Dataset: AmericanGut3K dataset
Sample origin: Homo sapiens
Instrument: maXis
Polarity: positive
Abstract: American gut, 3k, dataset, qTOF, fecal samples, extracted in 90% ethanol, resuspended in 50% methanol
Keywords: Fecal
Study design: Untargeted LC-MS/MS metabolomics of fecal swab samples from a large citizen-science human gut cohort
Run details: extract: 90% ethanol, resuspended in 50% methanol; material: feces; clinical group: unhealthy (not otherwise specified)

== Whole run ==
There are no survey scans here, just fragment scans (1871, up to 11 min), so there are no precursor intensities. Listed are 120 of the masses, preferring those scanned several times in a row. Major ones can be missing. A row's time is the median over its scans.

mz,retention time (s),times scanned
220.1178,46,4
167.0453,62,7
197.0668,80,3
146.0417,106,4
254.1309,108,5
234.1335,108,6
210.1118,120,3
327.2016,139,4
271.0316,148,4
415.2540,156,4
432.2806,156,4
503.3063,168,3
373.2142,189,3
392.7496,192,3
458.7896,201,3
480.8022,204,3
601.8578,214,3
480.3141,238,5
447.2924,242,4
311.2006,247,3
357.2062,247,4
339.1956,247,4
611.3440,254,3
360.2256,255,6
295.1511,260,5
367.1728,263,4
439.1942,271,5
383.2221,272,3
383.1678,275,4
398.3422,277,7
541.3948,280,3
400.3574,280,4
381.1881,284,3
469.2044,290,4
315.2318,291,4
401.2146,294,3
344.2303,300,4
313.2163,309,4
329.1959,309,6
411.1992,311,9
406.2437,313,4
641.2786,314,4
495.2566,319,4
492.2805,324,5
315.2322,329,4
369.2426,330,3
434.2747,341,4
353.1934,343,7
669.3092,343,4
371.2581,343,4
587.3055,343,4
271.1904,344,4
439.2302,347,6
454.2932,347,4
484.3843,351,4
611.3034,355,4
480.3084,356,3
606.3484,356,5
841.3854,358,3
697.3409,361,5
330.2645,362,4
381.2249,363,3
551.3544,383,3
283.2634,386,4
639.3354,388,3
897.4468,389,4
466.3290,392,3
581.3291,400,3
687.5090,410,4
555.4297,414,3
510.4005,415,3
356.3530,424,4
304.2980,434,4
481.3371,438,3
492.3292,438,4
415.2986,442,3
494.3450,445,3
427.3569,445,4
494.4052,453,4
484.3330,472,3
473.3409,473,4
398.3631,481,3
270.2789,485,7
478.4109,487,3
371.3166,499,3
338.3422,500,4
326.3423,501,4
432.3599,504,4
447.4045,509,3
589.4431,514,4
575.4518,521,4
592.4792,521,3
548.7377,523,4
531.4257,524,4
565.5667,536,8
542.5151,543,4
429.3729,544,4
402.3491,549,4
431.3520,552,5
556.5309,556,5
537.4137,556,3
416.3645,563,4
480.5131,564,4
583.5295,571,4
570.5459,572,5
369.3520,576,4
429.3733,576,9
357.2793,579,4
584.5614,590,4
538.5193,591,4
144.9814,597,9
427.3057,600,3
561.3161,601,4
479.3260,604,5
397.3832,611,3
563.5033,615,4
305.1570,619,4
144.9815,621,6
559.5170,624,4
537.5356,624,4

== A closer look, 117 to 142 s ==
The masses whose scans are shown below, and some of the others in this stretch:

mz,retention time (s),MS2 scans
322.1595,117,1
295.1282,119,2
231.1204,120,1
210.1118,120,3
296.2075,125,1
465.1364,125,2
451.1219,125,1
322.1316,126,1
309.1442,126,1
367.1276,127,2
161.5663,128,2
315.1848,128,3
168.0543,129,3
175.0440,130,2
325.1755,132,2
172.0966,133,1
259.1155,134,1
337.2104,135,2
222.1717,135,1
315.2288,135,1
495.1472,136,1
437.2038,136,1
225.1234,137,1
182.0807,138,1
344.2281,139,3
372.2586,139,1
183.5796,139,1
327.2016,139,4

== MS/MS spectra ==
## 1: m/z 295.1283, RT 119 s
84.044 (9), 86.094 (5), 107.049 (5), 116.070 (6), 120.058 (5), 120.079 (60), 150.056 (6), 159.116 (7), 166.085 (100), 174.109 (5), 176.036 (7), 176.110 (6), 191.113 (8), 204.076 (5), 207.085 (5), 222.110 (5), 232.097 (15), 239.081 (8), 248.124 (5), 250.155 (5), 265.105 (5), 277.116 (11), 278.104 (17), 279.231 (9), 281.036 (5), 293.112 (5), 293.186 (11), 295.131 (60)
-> Neutral losses: H2O to 277.116, C5H7NO3 to 166.085. By mass alone: 159.116 C12H15+, 116.070 C5H10NO2+, 84.044 C4H6NO+. No formula scored well. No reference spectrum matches.

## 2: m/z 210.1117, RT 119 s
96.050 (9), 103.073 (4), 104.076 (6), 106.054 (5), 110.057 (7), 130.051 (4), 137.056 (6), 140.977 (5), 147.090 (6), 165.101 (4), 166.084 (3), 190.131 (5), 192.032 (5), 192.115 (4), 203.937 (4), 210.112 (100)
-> Tentative composition C11H16NO3+. A better scan would help confirm this.

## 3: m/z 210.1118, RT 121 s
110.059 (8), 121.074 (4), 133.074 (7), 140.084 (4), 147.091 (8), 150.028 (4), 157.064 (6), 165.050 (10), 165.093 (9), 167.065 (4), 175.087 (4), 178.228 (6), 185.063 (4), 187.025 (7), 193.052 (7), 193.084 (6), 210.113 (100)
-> Neutral losses: NH3 to 193.084. C11H16NO3+; most likely C11H15NO3 as [M+H]+. No structure assigned.

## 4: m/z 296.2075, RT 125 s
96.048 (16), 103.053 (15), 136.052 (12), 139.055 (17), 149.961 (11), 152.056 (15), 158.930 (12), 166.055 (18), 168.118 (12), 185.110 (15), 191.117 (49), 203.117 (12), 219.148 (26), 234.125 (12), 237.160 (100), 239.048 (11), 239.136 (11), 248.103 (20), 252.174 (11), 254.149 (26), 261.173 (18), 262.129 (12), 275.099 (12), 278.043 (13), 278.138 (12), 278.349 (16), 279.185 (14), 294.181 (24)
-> No formula scored well. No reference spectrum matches.

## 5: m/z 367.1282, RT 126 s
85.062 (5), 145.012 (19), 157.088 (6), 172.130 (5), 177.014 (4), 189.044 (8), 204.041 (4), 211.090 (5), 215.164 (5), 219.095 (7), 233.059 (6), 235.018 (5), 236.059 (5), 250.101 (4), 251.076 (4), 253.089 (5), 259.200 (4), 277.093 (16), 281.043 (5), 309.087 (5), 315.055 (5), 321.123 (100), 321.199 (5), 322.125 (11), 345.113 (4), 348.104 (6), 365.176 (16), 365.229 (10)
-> Neutral losses: CH2O2 to 321.123. Tentative composition C20H19N2O5+. Estimated probability 0.60.

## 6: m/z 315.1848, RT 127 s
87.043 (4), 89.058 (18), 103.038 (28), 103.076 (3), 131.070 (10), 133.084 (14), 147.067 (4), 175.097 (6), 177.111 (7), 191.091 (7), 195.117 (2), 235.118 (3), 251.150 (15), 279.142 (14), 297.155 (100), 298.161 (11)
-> Probably not a sample metabolite as such: magnesium adduct ion, MgC15H31O3S+. Estimated probability 0.50.

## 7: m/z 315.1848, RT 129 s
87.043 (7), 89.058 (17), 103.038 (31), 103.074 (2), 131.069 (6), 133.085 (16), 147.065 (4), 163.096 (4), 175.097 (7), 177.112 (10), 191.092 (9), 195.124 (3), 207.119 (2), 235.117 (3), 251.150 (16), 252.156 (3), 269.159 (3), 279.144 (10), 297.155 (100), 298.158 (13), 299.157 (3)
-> Probably not a sample metabolite as such: magnesium adduct ion, MgC15H31O3S+. Estimated probability 0.50.

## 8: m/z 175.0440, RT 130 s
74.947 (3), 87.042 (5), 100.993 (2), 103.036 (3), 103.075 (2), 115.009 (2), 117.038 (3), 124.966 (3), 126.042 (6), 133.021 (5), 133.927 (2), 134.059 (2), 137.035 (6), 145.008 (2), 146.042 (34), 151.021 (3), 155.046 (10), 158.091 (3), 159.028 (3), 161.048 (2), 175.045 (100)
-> By mass alone: 103.075 C5H11O2+. No formula scored well. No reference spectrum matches.

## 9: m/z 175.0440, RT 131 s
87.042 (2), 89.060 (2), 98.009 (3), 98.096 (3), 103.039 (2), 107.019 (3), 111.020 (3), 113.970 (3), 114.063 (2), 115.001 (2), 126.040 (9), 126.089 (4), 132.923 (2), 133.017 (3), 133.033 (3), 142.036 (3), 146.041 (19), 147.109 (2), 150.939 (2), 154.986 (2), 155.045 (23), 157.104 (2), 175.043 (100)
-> Neutral losses: C2H2O to 133.033. By mass alone: 103.039 C4H7O3+, 89.060 C4H9O2+. No formula scored well. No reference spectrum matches.

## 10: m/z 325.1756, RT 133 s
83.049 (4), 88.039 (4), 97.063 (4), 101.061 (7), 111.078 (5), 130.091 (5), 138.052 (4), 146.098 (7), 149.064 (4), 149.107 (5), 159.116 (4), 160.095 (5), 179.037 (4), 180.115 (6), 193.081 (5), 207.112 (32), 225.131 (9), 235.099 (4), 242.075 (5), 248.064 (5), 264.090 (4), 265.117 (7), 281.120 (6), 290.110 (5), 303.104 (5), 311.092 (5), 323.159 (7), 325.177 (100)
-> Tentative composition C16H25N2O5+. A better scan would help confirm this.

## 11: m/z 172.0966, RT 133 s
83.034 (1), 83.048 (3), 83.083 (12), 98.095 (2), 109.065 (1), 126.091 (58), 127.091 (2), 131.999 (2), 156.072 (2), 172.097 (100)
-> Neutral losses: CH2O2 to 126.091. C8H14NO3+; most likely C8H13NO3 as [M+H]+. No structure assigned. A better scan would help confirm this. Estimated probability 0.92.

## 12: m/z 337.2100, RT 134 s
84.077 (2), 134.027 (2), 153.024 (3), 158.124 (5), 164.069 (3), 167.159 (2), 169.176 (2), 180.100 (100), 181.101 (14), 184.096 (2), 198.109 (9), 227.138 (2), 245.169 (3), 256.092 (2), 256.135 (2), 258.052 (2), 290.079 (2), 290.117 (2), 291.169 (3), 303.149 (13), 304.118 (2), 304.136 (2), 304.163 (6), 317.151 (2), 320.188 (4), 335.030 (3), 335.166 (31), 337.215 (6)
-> Tentative composition C16H30N2NaO4+. Estimated probability 0.66.

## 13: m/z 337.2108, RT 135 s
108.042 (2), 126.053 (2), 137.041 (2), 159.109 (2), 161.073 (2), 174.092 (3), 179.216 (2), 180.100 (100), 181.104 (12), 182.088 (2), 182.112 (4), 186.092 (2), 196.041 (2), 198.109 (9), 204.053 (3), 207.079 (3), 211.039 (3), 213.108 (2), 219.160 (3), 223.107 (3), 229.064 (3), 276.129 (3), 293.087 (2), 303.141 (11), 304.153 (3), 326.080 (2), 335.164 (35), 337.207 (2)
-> Tentative composition C16H30N2NaO4+. Estimated probability 0.66.

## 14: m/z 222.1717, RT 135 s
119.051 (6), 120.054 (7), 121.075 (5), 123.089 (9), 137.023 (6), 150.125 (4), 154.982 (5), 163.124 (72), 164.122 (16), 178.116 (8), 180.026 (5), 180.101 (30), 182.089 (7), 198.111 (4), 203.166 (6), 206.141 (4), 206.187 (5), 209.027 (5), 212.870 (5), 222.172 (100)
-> The ion is C11H20N5+. A better scan would help confirm this.

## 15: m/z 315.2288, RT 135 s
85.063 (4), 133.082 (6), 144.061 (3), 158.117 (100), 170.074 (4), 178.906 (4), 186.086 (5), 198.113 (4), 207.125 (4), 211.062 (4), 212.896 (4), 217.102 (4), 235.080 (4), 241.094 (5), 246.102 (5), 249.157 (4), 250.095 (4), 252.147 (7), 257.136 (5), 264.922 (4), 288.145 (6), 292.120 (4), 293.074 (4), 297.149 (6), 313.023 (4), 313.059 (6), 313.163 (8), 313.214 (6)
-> Tentative composition C16H31N2O4+. A better scan would help confirm this. Estimated probability 0.84.

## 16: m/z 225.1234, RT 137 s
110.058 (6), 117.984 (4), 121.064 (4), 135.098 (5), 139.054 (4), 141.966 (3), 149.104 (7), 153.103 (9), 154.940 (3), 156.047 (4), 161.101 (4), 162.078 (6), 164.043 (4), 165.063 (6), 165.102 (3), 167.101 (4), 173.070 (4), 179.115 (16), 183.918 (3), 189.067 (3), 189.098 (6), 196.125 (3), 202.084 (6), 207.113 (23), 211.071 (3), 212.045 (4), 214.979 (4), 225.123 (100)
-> Neutral losses: H2O to 207.113, C2H4O2 to 165.102. Assigned product ions: 207.113 C11H15N2O2+, 173.070 C10H9N2O+, 165.102 C9H13N2O+, 121.064 C8H9O+. C11H17N2O3+; most likely C11H16N2O3 as [M+H]+. No structure assigned.

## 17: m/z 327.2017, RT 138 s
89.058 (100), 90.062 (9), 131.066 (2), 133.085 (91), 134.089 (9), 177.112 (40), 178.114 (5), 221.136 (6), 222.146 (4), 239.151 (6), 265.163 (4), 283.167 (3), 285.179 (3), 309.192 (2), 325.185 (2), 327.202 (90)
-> Tentative composition C14H31O8+. A better scan would help confirm this. Estimated probability 0.88.

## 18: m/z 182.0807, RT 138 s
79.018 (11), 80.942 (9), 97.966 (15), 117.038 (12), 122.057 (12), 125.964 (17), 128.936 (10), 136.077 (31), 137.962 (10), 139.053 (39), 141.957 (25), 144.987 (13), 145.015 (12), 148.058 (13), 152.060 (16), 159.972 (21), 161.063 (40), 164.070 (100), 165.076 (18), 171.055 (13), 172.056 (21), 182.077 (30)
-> Neutral losses: H2O to 164.070. Fragments: 164.070 C9H10NO2+, 79.018 C5H3O+. C9H12NO3+; most likely C9H11NO3 as [M+H]+. No structure assigned. Some main peaks are unassigned, so the spectrum may be mixed.

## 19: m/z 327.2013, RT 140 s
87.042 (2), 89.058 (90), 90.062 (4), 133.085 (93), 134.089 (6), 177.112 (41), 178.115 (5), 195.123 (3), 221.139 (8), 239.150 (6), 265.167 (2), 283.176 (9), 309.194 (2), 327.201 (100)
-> heptaethylene glycol, OCCOCCOCCOCCOCCOCCOCCO; C14H30O8, [M+H]+. No standard was run. A better scan would help confirm this. Estimated probability 0.92.
Chance of each structure for C14H30O8 [M+H]+:
- heptaethylene glycol, OCCOCCOCCOCCOCCOCCOCCO 0.92
- something else 0.08

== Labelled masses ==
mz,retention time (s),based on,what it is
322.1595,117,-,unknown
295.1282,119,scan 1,unknown
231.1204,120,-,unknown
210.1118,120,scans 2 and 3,probably C11H15NO3 [M+H]+
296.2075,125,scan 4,unknown
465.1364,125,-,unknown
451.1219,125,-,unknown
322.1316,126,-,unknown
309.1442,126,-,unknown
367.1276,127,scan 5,tentatively C20H19N2O5+
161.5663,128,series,"probably a PEG-type polymer or detergent, one of a series with steps of C2H4O"
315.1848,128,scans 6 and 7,probably a magnesium adduct ion
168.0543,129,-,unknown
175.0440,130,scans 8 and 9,unknown
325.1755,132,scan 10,tentatively C16H25N2O5+
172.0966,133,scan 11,probably C8H13NO3 [M+H]+
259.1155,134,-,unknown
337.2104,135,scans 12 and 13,tentatively C16H30N2NaO4+
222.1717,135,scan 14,probably C11H20N5+
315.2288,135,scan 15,tentatively C16H31N2O4+
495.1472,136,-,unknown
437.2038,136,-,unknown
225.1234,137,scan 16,probably C11H16N2O3 [M+H]+
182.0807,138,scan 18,probably C9H11NO3 [M+H]+ (the spectrum may be mixed)
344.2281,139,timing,"probably [M+NH4]+ of the molecule that gives 327.2016 (likely heptaethylene glycol), usually a lab contaminant"
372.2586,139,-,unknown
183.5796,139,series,"probably a PEG-type polymer or detergent, one of a series with steps of C2H4O"
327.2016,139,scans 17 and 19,"likely heptaethylene glycol, C14H30O8 [M+H]+, usually a lab contaminant"

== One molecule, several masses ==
- At 139 s, 2 masses probably come from one molecule, likely heptaethylene glycol (C14H30O8), usually a lab contaminant: 327.2016 [M+H]+ and 344.2281 [M+NH4]+.